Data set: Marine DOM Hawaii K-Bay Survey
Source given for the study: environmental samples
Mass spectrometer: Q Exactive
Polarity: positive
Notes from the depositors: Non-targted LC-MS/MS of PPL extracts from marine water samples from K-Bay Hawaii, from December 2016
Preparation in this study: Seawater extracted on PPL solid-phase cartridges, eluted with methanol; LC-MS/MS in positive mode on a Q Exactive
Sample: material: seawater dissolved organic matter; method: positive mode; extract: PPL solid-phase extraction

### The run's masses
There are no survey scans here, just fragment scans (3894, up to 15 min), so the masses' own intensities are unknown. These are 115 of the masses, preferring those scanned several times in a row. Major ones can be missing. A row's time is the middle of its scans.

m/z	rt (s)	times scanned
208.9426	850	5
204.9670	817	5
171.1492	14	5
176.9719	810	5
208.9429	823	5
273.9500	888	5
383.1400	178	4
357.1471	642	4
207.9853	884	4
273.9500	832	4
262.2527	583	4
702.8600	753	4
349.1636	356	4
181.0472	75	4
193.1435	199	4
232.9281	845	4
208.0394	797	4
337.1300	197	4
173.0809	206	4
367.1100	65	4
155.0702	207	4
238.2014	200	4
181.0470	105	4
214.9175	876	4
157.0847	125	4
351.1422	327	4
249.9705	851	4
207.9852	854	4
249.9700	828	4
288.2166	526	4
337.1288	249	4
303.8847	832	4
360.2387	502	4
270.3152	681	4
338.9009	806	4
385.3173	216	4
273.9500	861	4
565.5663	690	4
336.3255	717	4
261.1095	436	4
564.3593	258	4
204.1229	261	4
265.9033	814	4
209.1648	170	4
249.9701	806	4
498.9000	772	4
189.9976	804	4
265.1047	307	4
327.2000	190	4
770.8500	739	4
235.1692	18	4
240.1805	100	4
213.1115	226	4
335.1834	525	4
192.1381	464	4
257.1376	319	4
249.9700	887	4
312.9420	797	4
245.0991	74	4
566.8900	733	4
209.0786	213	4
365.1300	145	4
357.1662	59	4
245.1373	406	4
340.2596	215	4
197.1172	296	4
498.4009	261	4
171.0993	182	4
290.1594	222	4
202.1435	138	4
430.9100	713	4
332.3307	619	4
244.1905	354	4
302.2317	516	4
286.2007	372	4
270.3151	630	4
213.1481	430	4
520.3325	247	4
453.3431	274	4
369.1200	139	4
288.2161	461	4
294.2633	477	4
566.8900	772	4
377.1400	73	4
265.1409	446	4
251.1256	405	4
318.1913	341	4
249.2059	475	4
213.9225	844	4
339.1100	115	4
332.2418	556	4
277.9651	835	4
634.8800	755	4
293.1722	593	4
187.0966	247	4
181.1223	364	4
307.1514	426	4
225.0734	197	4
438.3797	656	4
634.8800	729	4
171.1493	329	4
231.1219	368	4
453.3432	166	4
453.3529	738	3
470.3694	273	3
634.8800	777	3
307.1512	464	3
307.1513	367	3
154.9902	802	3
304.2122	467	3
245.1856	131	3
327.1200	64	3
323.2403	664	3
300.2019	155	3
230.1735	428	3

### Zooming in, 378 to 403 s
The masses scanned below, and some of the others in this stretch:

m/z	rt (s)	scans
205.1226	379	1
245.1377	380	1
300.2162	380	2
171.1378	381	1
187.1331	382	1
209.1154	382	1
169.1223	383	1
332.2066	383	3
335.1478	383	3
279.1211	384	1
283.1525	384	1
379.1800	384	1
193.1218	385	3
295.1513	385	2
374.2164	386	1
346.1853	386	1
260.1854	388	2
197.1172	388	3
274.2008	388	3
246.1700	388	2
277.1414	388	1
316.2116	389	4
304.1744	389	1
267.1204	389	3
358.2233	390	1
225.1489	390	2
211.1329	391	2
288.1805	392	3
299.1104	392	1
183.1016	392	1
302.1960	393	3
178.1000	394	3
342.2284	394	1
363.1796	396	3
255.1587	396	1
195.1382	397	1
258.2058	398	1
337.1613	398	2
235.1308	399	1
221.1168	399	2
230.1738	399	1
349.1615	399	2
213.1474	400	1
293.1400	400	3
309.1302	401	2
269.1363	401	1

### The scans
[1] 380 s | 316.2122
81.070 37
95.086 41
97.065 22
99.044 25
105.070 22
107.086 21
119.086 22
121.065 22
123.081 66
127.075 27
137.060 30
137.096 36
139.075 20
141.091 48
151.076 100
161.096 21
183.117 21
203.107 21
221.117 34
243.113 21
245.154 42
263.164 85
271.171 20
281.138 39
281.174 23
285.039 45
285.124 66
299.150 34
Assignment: Best ion formula, uncertain: C16H30NO5+. Confidence 0.85.
Chance of each structure for C16H26O5 [M+NH4]+: Artemether, COC1OC2OC3(C)CCC4C(C)CCC(C1C)C24OO3 (0.24) | CCCCCCC(O)C1CC(O)C2=C(O1)C(O)CCC2=O (0.06) | C=C(C)C(CCC(C)(O)C1CC=C(C(=O)OC)CC1)OO (0.04) | something else (0.66)
Annotated peaks: 81.070 C6H9+ | 95.086 C7H11+ | 97.065 C6H9O+ | 99.044 C5H7O2+ | 105.070 C8H9+ | 107.086 C8H11+ | 119.086 C9H11+ | 121.065 C8H9O+ | 123.081 C8H11O+ (loss of C8H19NO4) | 127.075 C7H11O2+ (loss of C9H19NO3) | 137.060 C8H9O2+ | 137.096 C9H13O+ (loss of C7H17NO4) | 139.075 C8H11O2+ (loss of C8H19NO3) | 141.091 C8H13O2+ (loss of C8H17NO3) | 151.076 C9H11O2+ | 161.096 C11H13O+ | 183.117 C14H15+ | 203.107 C13H15O2+ | 221.117 C13H17O3+ | 245.154 C16H21O2+ | 263.164 C16H23O3+ (loss of 2 H2O + NH3) | 281.174 C16H25O4+ (loss of H2O + NH3)

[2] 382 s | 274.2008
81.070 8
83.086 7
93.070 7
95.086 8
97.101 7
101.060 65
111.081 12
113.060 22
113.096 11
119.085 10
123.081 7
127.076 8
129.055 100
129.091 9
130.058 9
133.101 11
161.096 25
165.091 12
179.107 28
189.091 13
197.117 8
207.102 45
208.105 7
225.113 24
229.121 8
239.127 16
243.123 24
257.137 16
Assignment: Low-mass fragments fit 127.076 C7H11O2+, 97.101 C7H13+, 95.086 C7H11+, 83.086 C6H11+, 81.070 C6H9+.

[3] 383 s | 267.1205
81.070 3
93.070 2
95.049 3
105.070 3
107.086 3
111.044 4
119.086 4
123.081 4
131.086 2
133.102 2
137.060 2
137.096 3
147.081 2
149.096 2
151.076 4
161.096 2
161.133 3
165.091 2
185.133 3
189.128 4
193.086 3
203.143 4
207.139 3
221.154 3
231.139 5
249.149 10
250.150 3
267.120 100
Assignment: Best ion formula, uncertain: C12H20NaO5+. Confidence 0.61.
Annotated peaks: 81.070 C6H9+ (loss of C6H11NaO5) | 93.070 C7H9+ (loss of C5H11NaO5) | 95.049 C6H7O+ (loss of C6H13NaO4) | 105.070 C8H9+ | 107.086 C8H11+ (loss of C4H9NaO5) | 111.044 C6H7O2+ (loss of C6H13NaO3) | 119.086 C9H11+ | 123.081 C8H11O+ (loss of C4H9NaO4) | 131.086 C10H11+ | 133.102 C10H13+ | 137.060 C8H9O2+ | 137.096 C9H13O+ (loss of C3H7NaO4) | 147.081 C10H11O+ | 149.096 C10H13O+ | 151.076 C9H11O2+ | 161.096 C11H13O+ | 165.091 C10H13O2+ | 193.086 C11H13O3+ | 267.120 C12H20NaO5+ (precursor)

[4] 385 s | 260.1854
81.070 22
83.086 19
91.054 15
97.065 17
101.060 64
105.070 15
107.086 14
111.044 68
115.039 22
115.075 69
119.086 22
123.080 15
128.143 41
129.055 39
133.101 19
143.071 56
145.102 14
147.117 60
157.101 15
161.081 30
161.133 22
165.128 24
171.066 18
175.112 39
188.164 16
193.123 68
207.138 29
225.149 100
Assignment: The ion is C13H26NO4+. Confidence 1.00.
Annotated peaks: 81.070 C6H9+ (loss of C7H17NO4) | 83.086 C6H11+ (loss of C7H15NO4) | 91.054 C7H7+ | 97.065 C6H9O+ (loss of C7H17NO3) | 101.060 C5H9O2+ (loss of C8H17NO2) | 105.070 C8H9+ | 107.086 C8H11+ | 111.044 C6H7O2+ | 115.039 C5H7O3+ (loss of C8H19NO) | 115.075 C6H11O2+ (loss of C7H15NO2) | 119.086 C9H11+ | 123.080 C8H11O+ | 129.055 C6H9O3+ (loss of C7H17NO) | 133.101 C10H13+ | 143.071 C7H11O3+ (loss of C6H15NO) | 145.102 C11H13+ | 147.117 C11H15+ | 157.101 C12H13+ | 161.081 C7H13O4+ (loss of C6H13N) | 161.133 C12H17+ | 165.128 C11H17O+ | 175.112 C12H15O+ | 188.164 C10H22NO2+ (loss of C3H4O2) | 193.123 C12H17O2+ | 207.138 C13H19O2+ (loss of 2 H2O + NH3) | 225.149 C13H21O3+ (loss of H2O + NH3)

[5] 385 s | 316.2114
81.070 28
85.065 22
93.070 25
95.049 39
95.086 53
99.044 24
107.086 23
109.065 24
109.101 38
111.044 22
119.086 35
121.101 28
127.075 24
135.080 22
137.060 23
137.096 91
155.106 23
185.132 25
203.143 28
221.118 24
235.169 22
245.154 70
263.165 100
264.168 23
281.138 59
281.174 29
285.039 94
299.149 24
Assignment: Best ion formula, uncertain: C16H30NO5+. Confidence 0.57.
Annotated peaks: 81.070 C6H9+ | 85.065 C5H9O+ | 93.070 C7H9+ | 95.049 C6H7O+ | 95.086 C7H11+ | 99.044 C5H7O2+ | 107.086 C8H11+ | 109.065 C7H9O+ | 109.101 C8H13+ | 111.044 C6H7O2+ | 119.086 C9H11+ | 121.101 C9H13+ (loss of C7H17NO5) | 127.075 C7H11O2+ (loss of C9H19NO3) | 135.080 C9H11O+ | 137.060 C8H9O2+ | 137.096 C9H13O+ (loss of C7H17NO4) | 155.106 C9H15O2+ (loss of C7H15NO3) | 185.132 C14H17+ | 203.143 C14H19O+ | 221.118 C13H17O3+ | 235.169 C15H23O2+ | 245.154 C16H21O2+ | 263.165 C16H23O3+ (loss of 2 H2O + NH3) | 281.174 C16H25O4+ (loss of H2O + NH3)

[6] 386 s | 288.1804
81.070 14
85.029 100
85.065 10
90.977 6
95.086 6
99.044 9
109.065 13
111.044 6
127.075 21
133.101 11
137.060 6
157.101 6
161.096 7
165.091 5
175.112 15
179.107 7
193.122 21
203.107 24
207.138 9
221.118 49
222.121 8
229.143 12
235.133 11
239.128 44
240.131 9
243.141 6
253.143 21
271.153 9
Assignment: The ion is C14H26NO5+. Confidence 0.99.
Annotated peaks: 81.070 C6H9+ | 85.029 C4H5O2+ | 85.065 C5H9O+ | 95.086 C7H11+ (loss of C7H15NO5) | 99.044 C5H7O2+ (loss of C9H19NO3) | 109.065 C7H9O+ (loss of C7H17NO4) | 111.044 C6H7O2+ (loss of C8H19NO3) | 127.075 C7H11O2+ (loss of C7H15NO3) | 133.101 C10H13+ | 137.060 C8H9O2+ | 157.101 C12H13+ | 161.096 C11H13O+ | 175.112 C12H15O+ | 179.107 C11H15O2+ | 193.122 C12H17O2+ | 203.107 C13H15O2+ | 207.138 C13H19O2+ | 221.118 C13H17O3+ | 229.143 C12H21O4+ (loss of C2H5NO) | 235.133 C14H19O3+ (loss of 2 H2O + NH3) | 239.128 C13H19O4+ | 253.143 C14H21O4+ (loss of H2O + NH3) | 271.153 C14H23O5+ (loss of NH3)

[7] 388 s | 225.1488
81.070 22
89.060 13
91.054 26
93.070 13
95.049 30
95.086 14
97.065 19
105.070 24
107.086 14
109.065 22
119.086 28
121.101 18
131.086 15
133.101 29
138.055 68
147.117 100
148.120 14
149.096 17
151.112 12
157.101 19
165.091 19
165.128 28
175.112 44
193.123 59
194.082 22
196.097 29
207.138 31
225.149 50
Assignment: The ion is C13H21O3+. Confidence 1.00.
Annotated peaks: 81.070 C6H9+ (loss of C7H12O3) | 91.054 C7H7+ (loss of C6H14O3) | 93.070 C7H9+ (loss of C6H12O3) | 95.049 C6H7O+ (loss of C7H14O2) | 95.086 C7H11+ (loss of C6H10O3) | 97.065 C6H9O+ (loss of C7H12O2) | 105.070 C8H9+ (loss of C5H12O3) | 107.086 C8H11+ (loss of C5H10O3) | 109.065 C7H9O+ (loss of C6H12O2) | 119.086 C9H11+ (loss of C4H10O3) | 121.101 C9H13+ (loss of C4H8O3) | 131.086 C10H11+ | 133.101 C10H13+ (loss of C3H8O3) | 147.117 C11H15+ (loss of C2H6O3) | 149.096 C10H13O+ (loss of C3H8O2) | 151.112 C10H15O+ (loss of C3H6O2) | 157.101 C12H13+ | 165.091 C10H13O2+ (loss of C3H8O) | 165.128 C11H17O+ (loss of C2H4O2) | 175.112 C12H15O+ | 193.123 C12H17O2+ (loss of CH4O) | 207.138 C13H19O2+ (loss of H2O) | 225.149 C13H21O3+ (precursor)

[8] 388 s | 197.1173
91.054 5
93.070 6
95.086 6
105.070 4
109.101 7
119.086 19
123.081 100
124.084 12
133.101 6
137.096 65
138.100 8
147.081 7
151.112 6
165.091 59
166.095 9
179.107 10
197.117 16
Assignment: The ion is C11H17O3+. Confidence 1.00.
Annotated peaks: 91.054 C7H7+ (loss of C4H10O3) | 93.070 C7H9+ (loss of C4H8O3) | 95.086 C7H11+ (loss of C4H6O3) | 105.070 C8H9+ (loss of C3H8O3) | 109.101 C8H13+ (loss of C3H4O3) | 119.086 C9H11+ (loss of C2H6O3) | 123.081 C8H11O+ (loss of C3H6O2) | 133.101 C10H13+ (loss of CH2O2 + H2O) | 137.096 C9H13O+ (loss of C2H4O2) | 147.081 C10H11O+ | 151.112 C10H15O+ (loss of CH2O2) | 165.091 C10H13O2+ (loss of CH4O) | 179.107 C11H15O2+ (loss of H2O) | 197.117 C11H17O3+ (precursor)

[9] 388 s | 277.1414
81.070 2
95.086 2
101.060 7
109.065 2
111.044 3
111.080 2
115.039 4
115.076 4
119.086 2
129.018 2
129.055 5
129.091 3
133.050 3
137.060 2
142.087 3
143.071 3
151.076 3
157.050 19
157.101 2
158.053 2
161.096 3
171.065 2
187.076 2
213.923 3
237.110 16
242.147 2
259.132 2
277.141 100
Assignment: Best ion formula, uncertain: C14H22NaO4+. Confidence 0.57.
Annotated peaks: 81.070 C6H9+ (loss of C8H13NaO4) | 95.086 C7H11+ (loss of C7H11NaO4) | 101.060 C5H9O2+ (loss of C9H13NaO2) | 109.065 C7H9O+ (loss of C7H13NaO3) | 111.044 C6H7O2+ (loss of C8H15NaO2) | 111.080 C7H11O+ (loss of C7H11NaO3) | 115.039 C5H7O3+ (loss of C9H15NaO) | 115.076 C6H11O2+ (loss of C8H11NaO2) | 119.086 C9H11+ (loss of C5H11NaO4) | 129.018 C5H5O4+ (loss of C9H17Na) | 129.055 C6H9O3+ (loss of C8H13NaO) | 129.091 C7H13O2+ (loss of C7H9NaO2) | 133.050 C5H9O4+ (loss of C9H13Na) | 137.060 C8H9O2+ (loss of C6H13NaO2) | 143.071 C7H11O3+ (loss of C7H11NaO) | 151.076 C9H11O2+ (loss of C5H11NaO2) | 157.050 C7H9O4+ (loss of C7H13Na) | 157.101 C12H13+ | 161.096 C11H13O+ | 171.065 C8H11O4+ (loss of C6H11Na) | 237.110 C11H18NaO4+ (loss of C3H4) | 259.132 C14H20NaO3+ (loss of H2O) | 277.141 C14H22NaO4+ (precursor)

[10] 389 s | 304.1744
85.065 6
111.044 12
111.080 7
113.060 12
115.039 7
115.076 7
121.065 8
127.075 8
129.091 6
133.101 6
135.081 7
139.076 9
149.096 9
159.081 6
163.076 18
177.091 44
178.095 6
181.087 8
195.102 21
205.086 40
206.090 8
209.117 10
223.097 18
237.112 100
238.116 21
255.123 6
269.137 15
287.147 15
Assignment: Likely formula C14H22O6 ([M+NH4]+, ion C14H26NO6+). Confidence 0.94.
Annotated peaks: 85.065 C5H9O+ | 111.044 C6H7O2+ (loss of C8H19NO4) | 111.080 C7H11O+ (loss of C7H15NO5) | 113.060 C6H9O2+ (loss of C8H17NO4) | 115.039 C5H7O3+ (loss of C9H19NO3) | 115.076 C6H11O2+ (loss of C8H15NO4) | 121.065 C8H9O+ | 127.075 C7H11O2+ (loss of C7H15NO4) | 129.091 C7H13O2+ (loss of C7H13NO4) | 133.101 C10H13+ | 135.081 C9H11O+ | 139.076 C8H11O2+ (loss of C6H15NO4) | 149.096 C10H13O+ | 159.081 C11H11O+ | 163.076 C10H11O2+ | 177.091 C11H13O2+ | 195.102 C11H15O3+ | 205.086 C12H13O3+ | 209.117 C12H17O3+ | 223.097 C12H15O4+ | 237.112 C13H17O4+ | 255.123 C13H19O5+ | 269.137 C14H21O5+ (loss of H2O + NH3) | 287.147 C14H23O6+ (loss of NH3)

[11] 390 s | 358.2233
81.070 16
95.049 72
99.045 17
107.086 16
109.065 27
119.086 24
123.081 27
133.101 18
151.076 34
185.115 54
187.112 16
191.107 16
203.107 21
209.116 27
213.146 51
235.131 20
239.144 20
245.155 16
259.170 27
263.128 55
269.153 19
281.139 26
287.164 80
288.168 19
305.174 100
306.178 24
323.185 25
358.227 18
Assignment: Best ion formula, uncertain: C18H32NO6+. Confidence 0.57.
Annotated peaks: 81.070 C6H9+ | 95.049 C6H7O+ | 99.045 C5H7O2+ | 107.086 C8H11+ | 109.065 C7H9O+ | 119.086 C9H11+ | 123.081 C8H11O+ | 133.101 C10H13+ | 151.076 C9H11O2+ | 187.112 C13H15O+ | 191.107 C12H15O2+ | 209.116 C12H17O3+ (loss of C6H15NO3) | 239.144 C17H19O+ | 245.155 C16H21O2+ | 259.170 C17H23O2+ | 263.128 C15H19O4+ | 269.153 C18H21O2+ | 281.139 C15H21O5+ | 287.164 C18H23O3+ | 305.174 C18H25O4+ (loss of 2 H2O + NH3) | 323.185 C18H27O5+ (loss of H2O + NH3)

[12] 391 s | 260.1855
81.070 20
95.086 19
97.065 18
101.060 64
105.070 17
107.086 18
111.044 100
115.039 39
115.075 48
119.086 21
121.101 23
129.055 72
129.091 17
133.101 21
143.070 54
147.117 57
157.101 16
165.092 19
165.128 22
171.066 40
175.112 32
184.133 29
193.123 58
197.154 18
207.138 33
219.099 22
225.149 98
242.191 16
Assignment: The ion is C13H26NO4+. Confidence 1.00.
Annotated peaks: 81.070 C6H9+ (loss of C7H17NO4) | 95.086 C7H11+ (loss of C6H15NO4) | 97.065 C6H9O+ (loss of C7H17NO3) | 101.060 C5H9O2+ (loss of C8H17NO2) | 105.070 C8H9+ | 107.086 C8H11+ | 111.044 C6H7O2+ | 115.039 C5H7O3+ (loss of C8H19NO) | 115.075 C6H11O2+ (loss of C7H15NO2) | 119.086 C9H11+ | 121.101 C9H13+ | 129.055 C6H9O3+ (loss of C7H17NO) | 129.091 C7H13O2+ (loss of C6H13NO2) | 133.101 C10H13+ | 143.070 C7H11O3+ (loss of C6H15NO) | 147.117 C11H15+ | 157.101 C12H13+ | 165.092 C10H13O2+ | 165.128 C11H17O+ | 175.112 C12H15O+ | 184.133 C10H18NO2+ (loss of C3H8O2) | 193.123 C12H17O2+ | 197.154 C12H21O2+ (loss of CH5NO2) | 207.138 C13H19O2+ (loss of 2 H2O + NH3) | 225.149 C13H21O3+ (loss of H2O + NH3)

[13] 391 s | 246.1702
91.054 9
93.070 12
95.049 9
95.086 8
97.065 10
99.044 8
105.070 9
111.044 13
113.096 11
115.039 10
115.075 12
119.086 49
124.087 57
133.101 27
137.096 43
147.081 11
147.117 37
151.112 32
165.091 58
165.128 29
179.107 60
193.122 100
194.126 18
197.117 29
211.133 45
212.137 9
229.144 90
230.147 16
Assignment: The ion is C12H24NO4+. Confidence 1.00.
Annotated peaks: 91.054 C7H7+ | 93.070 C7H9+ | 95.049 C6H7O+ | 95.086 C7H11+ (loss of C5H13NO4) | 97.065 C6H9O+ (loss of C6H15NO3) | 99.044 C5H7O2+ (loss of C7H17NO2) | 105.070 C8H9+ | 111.044 C6H7O2+ | 113.096 C7H13O+ (loss of C5H11NO3) | 115.039 C5H7O3+ (loss of C7H17NO) | 115.075 C6H11O2+ (loss of C6H13NO2) | 119.086 C9H11+ | 133.101 C10H13+ | 137.096 C9H13O+ | 147.081 C10H11O+ | 147.117 C11H15+ | 151.112 C10H15O+ | 165.091 C10H13O2+ | 165.128 C11H17O+ | 179.107 C11H15O2+ | 193.122 C12H17O2+ (loss of 2 H2O + NH3) | 197.117 C11H17O3+ | 211.133 C12H19O3+ (loss of H2O + NH3) | 229.144 C12H21O4+ (loss of NH3)

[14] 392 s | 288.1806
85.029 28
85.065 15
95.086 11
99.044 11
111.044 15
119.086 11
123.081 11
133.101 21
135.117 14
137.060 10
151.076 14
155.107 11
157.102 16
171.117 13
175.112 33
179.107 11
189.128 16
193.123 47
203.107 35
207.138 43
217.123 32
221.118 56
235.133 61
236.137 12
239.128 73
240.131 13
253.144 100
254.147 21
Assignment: The ion is C14H26NO5+. Confidence 1.00.
Annotated peaks: 85.029 C4H5O2+ | 85.065 C5H9O+ | 95.086 C7H11+ (loss of C7H15NO5) | 99.044 C5H7O2+ (loss of C9H19NO3) | 111.044 C6H7O2+ (loss of C8H19NO3) | 119.086 C9H11+ | 123.081 C8H11O+ (loss of C6H15NO4) | 133.101 C10H13+ | 135.117 C10H15+ (loss of C4H11NO5) | 137.060 C8H9O2+ | 151.076 C9H11O2+ | 155.107 C9H15O2+ (loss of C5H11NO3) | 157.102 C12H13+ | 171.117 C13H15+ | 175.112 C12H15O+ | 179.107 C11H15O2+ | 189.128 C13H17O+ | 193.123 C12H17O2+ | 203.107 C13H15O2+ | 207.138 C13H19O2+ | 217.123 C14H17O2+ | 221.118 C13H17O3+ | 235.133 C14H19O3+ (loss of 2 H2O + NH3) | 239.128 C13H19O4+ | 253.144 C14H21O4+ (loss of H2O + NH3)

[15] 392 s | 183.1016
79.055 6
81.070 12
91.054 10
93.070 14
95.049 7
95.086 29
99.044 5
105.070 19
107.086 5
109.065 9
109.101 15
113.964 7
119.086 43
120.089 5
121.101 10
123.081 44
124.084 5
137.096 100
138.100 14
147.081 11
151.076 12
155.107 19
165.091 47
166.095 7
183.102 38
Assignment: The ion is C10H15O3+. Confidence 1.00.
Annotated peaks: 79.055 C6H7+ (loss of C4H8O3) | 81.070 C6H9+ (loss of C4H6O3) | 91.054 C7H7+ (loss of C3H8O3) | 93.070 C7H9+ (loss of C3H6O3) | 95.049 C6H7O+ (loss of C4H8O2) | 95.086 C7H11+ (loss of C3H4O3) | 99.044 C5H7O2+ (loss of C5H8O) | 105.070 C8H9+ (loss of C2H6O3) | 107.086 C8H11+ (loss of C2H4O3) | 109.065 C7H9O+ (loss of C3H6O2) | 109.101 C8H13+ (loss of C2H2O3) | 119.086 C9H11+ (loss of CH2O2 + H2O) | 121.101 C9H13+ (loss of CH2O3) | 123.081 C8H11O+ (loss of C2H4O2) | 137.096 C9H13O+ (loss of CH2O2) | 147.081 C10H11O+ (loss of 2 H2O) | 151.076 C9H11O2+ (loss of CH4O) | 155.107 C9H15O2+ (loss of CO) | 165.091 C10H13O2+ (loss of H2O) | 183.102 C10H15O3+ (precursor)

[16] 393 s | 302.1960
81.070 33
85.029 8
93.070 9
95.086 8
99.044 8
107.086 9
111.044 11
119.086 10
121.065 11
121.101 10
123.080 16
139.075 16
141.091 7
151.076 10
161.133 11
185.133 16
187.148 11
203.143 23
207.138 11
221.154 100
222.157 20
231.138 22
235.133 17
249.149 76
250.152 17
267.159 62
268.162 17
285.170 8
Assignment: Likely formula C15H24O5 ([M+NH4]+, ion C15H28NO5+). Confidence 0.97.
Annotated peaks: 81.070 C6H9+ | 85.029 C4H5O2+ | 93.070 C7H9+ | 95.086 C7H11+ | 99.044 C5H7O2+ | 107.086 C8H11+ (loss of C7H17NO5) | 111.044 C6H7O2+ (loss of C9H21NO3) | 119.086 C9H11+ | 121.065 C8H9O+ | 121.101 C9H13+ (loss of C6H15NO5) | 123.080 C8H11O+ (loss of C7H17NO4) | 139.075 C8H11O2+ (loss of C7H17NO3) | 141.091 C8H13O2+ (loss of C7H15NO3) | 151.076 C9H11O2+ | 161.133 C12H17+ | 185.133 C14H17+ | 187.148 C14H19+ | 203.143 C14H19O+ | 207.138 C13H19O2+ | 221.154 C14H21O2+ | 231.138 C15H19O2+ | 235.133 C14H19O3+ | 249.149 C15H21O3+ (loss of 2 H2O + NH3) | 267.159 C15H23O4+ (loss of H2O + NH3) | 285.170 C15H25O5+ (loss of NH3)

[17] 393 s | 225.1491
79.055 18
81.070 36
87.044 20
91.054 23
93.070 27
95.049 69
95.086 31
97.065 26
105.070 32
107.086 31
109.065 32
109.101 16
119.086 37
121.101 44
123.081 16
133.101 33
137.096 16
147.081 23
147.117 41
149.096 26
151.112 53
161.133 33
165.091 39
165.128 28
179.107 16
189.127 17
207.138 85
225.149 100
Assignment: The ion is C13H21O3+. Confidence 1.00.
Annotated peaks: 79.055 C6H7+ (loss of C7H14O3) | 81.070 C6H9+ (loss of C7H12O3) | 87.044 C4H7O2+ (loss of C9H14O) | 91.054 C7H7+ (loss of C6H14O3) | 93.070 C7H9+ (loss of C6H12O3) | 95.049 C6H7O+ (loss of C7H14O2) | 95.086 C7H11+ (loss of C6H10O3) | 97.065 C6H9O+ (loss of C7H12O2) | 105.070 C8H9+ (loss of C5H12O3) | 107.086 C8H11+ (loss of C5H10O3) | 109.065 C7H9O+ (loss of C6H12O2) | 109.101 C8H13+ (loss of C5H8O3) | 119.086 C9H11+ (loss of C4H10O3) | 121.101 C9H13+ (loss of C4H8O3) | 123.081 C8H11O+ (loss of C5H10O2) | 133.101 C10H13+ (loss of C3H8O3) | 137.096 C9H13O+ (loss of C4H8O2) | 147.081 C10H11O+ | 147.117 C11H15+ (loss of C2H6O3) | 149.096 C10H13O+ (loss of C3H8O2) | 151.112 C10H15O+ (loss of C3H6O2) | 161.133 C12H17+ (loss of CH2O2 + H2O) | 165.091 C10H13O2+ (loss of C3H8O) | 165.128 C11H17O+ (loss of C2H4O2) | 179.107 C11H15O2+ (loss of C2H6O) | 189.127 C13H17O+ (loss of 2 H2O) | 207.138 C13H19O2+ (loss of H2O) | 225.149 C13H21O3+ (precursor)

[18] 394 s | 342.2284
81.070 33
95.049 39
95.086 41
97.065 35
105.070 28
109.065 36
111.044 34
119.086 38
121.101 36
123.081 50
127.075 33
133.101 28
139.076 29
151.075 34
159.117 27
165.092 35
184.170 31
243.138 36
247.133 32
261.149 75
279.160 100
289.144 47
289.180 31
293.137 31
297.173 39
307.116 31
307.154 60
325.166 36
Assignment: Best ion formula, uncertain: C18H32NO5+. Confidence 0.54.
Annotated peaks: 81.070 C6H9+ | 95.049 C6H7O+ | 95.086 C7H11+ | 97.065 C6H9O+ | 105.070 C8H9+ | 109.065 C7H9O+ | 111.044 C6H7O2+ | 119.086 C9H11+ | 121.101 C9H13+ | 123.081 C8H11O+ | 127.075 C7H11O2+ | 133.101 C10H13+ | 139.076 C8H11O2+ | 151.075 C9H11O2+ (loss of C9H21NO3) | 159.117 C12H15+ | 165.092 C10H13O2+ (loss of C8H19NO3) | 184.170 C11H22NO+ (loss of C7H10O4) | 243.138 C16H19O2+ | 247.133 C15H19O3+ | 261.149 C16H21O3+ | 279.160 C16H23O4+ | 289.180 C18H25O3+ (loss of 2 H2O + NH3)

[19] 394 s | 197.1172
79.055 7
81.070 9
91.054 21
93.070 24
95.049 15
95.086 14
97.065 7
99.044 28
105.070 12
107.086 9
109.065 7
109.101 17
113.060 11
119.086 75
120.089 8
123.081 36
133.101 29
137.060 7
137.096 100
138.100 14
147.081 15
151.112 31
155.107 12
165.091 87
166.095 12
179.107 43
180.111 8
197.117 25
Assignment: The ion is C11H17O3+. Confidence 1.00.
Annotated peaks: 79.055 C6H7+ (loss of C5H10O3) | 81.070 C6H9+ (loss of C5H8O3) | 91.054 C7H7+ (loss of C4H10O3) | 93.070 C7H9+ (loss of C4H8O3) | 95.049 C6H7O+ (loss of C5H10O2) | 95.086 C7H11+ (loss of C4H6O3) | 97.065 C6H9O+ (loss of C5H8O2) | 99.044 C5H7O2+ (loss of C6H10O) | 105.070 C8H9+ (loss of C3H8O3) | 107.086 C8H11+ (loss of C3H6O3) | 109.065 C7H9O+ (loss of C4H8O2) | 109.101 C8H13+ (loss of C3H4O3) | 113.060 C6H9O2+ (loss of C5H8O) | 119.086 C9H11+ (loss of C2H6O3) | 123.081 C8H11O+ (loss of C3H6O2) | 133.101 C10H13+ (loss of CH2O2 + H2O) | 137.060 C8H9O2+ (loss of C3H8O) | 137.096 C9H13O+ (loss of C2H4O2) | 147.081 C10H11O+ | 151.112 C10H15O+ (loss of CH2O2) | 155.107 C9H15O2+ (loss of C2H2O) | 165.091 C10H13O2+ (loss of CH4O) | 179.107 C11H15O2+ (loss of H2O) | 197.117 C11H17O3+ (precursor)

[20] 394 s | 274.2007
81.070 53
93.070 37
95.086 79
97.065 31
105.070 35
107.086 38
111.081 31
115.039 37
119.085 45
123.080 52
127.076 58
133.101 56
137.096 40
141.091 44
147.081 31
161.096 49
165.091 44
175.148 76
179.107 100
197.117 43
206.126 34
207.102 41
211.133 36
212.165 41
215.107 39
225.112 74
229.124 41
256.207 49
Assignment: Best ion formula, uncertain: C14H28NO4+. Confidence 0.87.
Annotated peaks: 81.070 C6H9+ (loss of C8H19NO4) | 93.070 C7H9+ | 95.086 C7H11+ (loss of C7H17NO4) | 97.065 C6H9O+ (loss of C8H19NO3) | 105.070 C8H9+ | 107.086 C8H11+ | 111.081 C7H11O+ (loss of C7H17NO3) | 115.039 C5H7O3+ (loss of C9H21NO) | 119.085 C9H11+ | 123.080 C8H11O+ | 127.076 C7H11O2+ (loss of C7H17NO2) | 133.101 C10H13+ | 137.096 C9H13O+ | 141.091 C8H13O2+ (loss of C6H15NO2) | 147.081 C10H11O+ | 161.096 C11H13O+ | 175.148 C13H19+ | 179.107 C11H15O2+ | 197.117 C11H17O3+ | 211.133 C12H19O3+ | 212.165 C12H22NO2+ (loss of C2H6O2)

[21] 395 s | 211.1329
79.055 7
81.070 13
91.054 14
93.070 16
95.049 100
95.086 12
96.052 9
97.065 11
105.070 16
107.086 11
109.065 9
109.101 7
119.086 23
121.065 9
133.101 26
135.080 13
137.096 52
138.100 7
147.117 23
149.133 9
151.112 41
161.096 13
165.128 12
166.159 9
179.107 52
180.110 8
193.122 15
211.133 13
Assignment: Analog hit: Methyl jasmonate | CCC=CCC1C(=O)CCC1CC(=O)OC | [M+H]+ | delta -14.0157 | -CH2. That gives C12H18O3 ([M+H]+). Most simply one CH2 fewer (demethylated form or lower homolog), position undetermined. Treat the relationship as a lead only.
Annotated peaks: 79.055 C6H7+ (loss of C6H12O3) | 81.070 C6H9+ (loss of C6H10O3) | 91.054 C7H7+ (loss of C5H12O3) | 93.070 C7H9+ (loss of C5H10O3) | 95.049 C6H7O+ (loss of C6H12O2) | 95.086 C7H11+ (loss of C5H8O3) | 97.065 C6H9O+ (loss of C6H10O2) | 105.070 C8H9+ (loss of C4H10O3) | 107.086 C8H11+ (loss of C4H8O3) | 109.065 C7H9O+ (loss of C5H10O2) | 109.101 C8H13+ (loss of C4H6O3) | 119.086 C9H11+ (loss of C3H8O3) | 133.101 C10H13+ (loss of C2H6O3) | 135.080 C9H11O+ (loss of C3H8O2) | 137.096 C9H13O+ (loss of C3H6O2) | 147.117 C11H15+ (loss of CH2O2 + H2O) | 149.133 C11H17+ (loss of CH2O3) | 151.112 C10H15O+ (loss of C2H4O2) | 161.096 C11H13O+ | 165.128 C11H17O+ (loss of CH2O2) | 179.107 C11H15O2+ (loss of CH4O) | 193.122 C12H17O2+ (loss of H2O) | 211.133 C12H19O3+ (precursor)

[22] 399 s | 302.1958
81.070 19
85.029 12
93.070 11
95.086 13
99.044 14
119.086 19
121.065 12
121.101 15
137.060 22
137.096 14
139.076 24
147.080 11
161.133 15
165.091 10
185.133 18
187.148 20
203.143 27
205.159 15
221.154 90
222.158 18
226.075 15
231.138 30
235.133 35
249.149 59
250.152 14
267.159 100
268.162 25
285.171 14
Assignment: Likely formula C15H24O5 ([M+NH4]+, ion C15H28NO5+). Confidence 0.95.
Annotated peaks: 81.070 C6H9+ | 85.029 C4H5O2+ | 93.070 C7H9+ | 95.086 C7H11+ | 99.044 C5H7O2+ | 119.086 C9H11+ | 121.065 C8H9O+ | 121.101 C9H13+ (loss of C6H15NO5) | 137.060 C8H9O2+ | 137.096 C9H13O+ (loss of C6H15NO4) | 139.076 C8H11O2+ (loss of C7H17NO3) | 147.080 C10H11O+ | 161.133 C12H17+ | 165.091 C10H13O2+ | 185.133 C14H17+ | 187.148 C14H19+ | 203.143 C14H19O+ | 205.159 C14H21O+ | 221.154 C14H21O2+ | 231.138 C15H19O2+ | 235.133 C14H19O3+ | 249.149 C15H21O3+ (loss of 2 H2O + NH3) | 267.159 C15H23O4+ (loss of H2O + NH3) | 285.171 C15H25O5+ (loss of NH3)

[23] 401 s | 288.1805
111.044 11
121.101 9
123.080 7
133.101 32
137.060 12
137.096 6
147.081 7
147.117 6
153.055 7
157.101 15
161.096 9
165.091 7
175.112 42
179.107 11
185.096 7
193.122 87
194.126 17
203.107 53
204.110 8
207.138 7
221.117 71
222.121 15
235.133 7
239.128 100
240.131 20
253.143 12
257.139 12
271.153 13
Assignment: Likely formula C14H22O5 ([M+NH4]+, ion C14H26NO5+). Confidence 0.97.
Annotated peaks: 111.044 C6H7O2+ (loss of C8H19NO3) | 121.101 C9H13+ (loss of C5H13NO5) | 123.080 C8H11O+ (loss of C6H15NO4) | 133.101 C10H13+ | 137.060 C8H9O2+ | 137.096 C9H13O+ (loss of C5H13NO4) | 147.081 C10H11O+ | 147.117 C11H15+ | 153.055 C8H9O3+ | 157.101 C12H13+ | 161.096 C11H13O+ | 175.112 C12H15O+ | 179.107 C11H15O2+ | 185.096 C13H13O+ | 193.122 C12H17O2+ | 203.107 C13H15O2+ | 207.138 C13H19O2+ | 221.117 C13H17O3+ | 235.133 C14H19O3+ (loss of 2 H2O + NH3) | 239.128 C13H19O4+ | 253.143 C14H21O4+ (loss of H2O + NH3) | 257.139 C13H21O5+ (loss of CH5N) | 271.153 C14H23O5+ (loss of NH3)

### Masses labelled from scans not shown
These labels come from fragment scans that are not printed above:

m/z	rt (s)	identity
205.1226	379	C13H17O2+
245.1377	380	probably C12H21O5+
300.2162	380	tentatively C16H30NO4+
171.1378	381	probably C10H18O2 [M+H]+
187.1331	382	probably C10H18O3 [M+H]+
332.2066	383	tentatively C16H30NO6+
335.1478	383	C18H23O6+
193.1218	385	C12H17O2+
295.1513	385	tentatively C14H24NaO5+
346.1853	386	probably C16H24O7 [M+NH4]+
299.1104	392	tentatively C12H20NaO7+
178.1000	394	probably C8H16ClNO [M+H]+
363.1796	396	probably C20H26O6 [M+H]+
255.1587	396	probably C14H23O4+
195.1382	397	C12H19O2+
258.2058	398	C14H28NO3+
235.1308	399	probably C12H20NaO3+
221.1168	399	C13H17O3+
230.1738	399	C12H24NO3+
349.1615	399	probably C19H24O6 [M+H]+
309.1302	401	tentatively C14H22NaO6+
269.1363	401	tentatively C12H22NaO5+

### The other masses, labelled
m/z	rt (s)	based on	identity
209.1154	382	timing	probably [M+Na]+ of the molecule that gives 187.1331 (C10H18O3)
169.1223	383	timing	probably [M+H-H2O]+ of the molecule that gives 187.1331 (C10H18O3)
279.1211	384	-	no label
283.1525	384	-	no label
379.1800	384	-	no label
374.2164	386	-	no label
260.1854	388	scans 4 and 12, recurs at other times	C13H26NO4+ (perhaps background, or a peak's tail)
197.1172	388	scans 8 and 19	C11H17O3+
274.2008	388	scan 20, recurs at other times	tentatively C14H28NO4+ (perhaps background, or a peak's tail)
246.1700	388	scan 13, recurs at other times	C12H24NO4+ (perhaps background, or a peak's tail)
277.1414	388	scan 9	tentatively C14H22NaO4+
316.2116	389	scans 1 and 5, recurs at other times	tentatively C16H30NO5+ (perhaps background, or a peak's tail)
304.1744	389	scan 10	probably C14H22O6 [M+NH4]+
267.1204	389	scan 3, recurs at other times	tentatively C12H20NaO5+ (perhaps background, or a peak's tail)
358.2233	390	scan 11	tentatively C18H32NO6+
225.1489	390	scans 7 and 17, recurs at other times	C13H21O3+ (perhaps background, or a peak's tail)
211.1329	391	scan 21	probably C12H18O3 [M+H]+
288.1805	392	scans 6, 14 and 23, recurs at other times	probably C14H22O5 [M+NH4]+ (perhaps background, or a peak's tail)
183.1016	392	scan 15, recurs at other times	C10H15O3+ (perhaps background, or a peak's tail)
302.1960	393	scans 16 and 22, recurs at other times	probably C15H24O5 [M+NH4]+ (perhaps background, or a peak's tail)
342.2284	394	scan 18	tentatively C18H32NO5+
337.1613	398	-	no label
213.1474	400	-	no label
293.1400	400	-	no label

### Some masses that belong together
- At 382 s, 3 masses probably come from one molecule, C10H18O3: 187.1331 [M+H]+, 209.1154 [M+Na]+ and 169.1223 [M+H-H2O]+.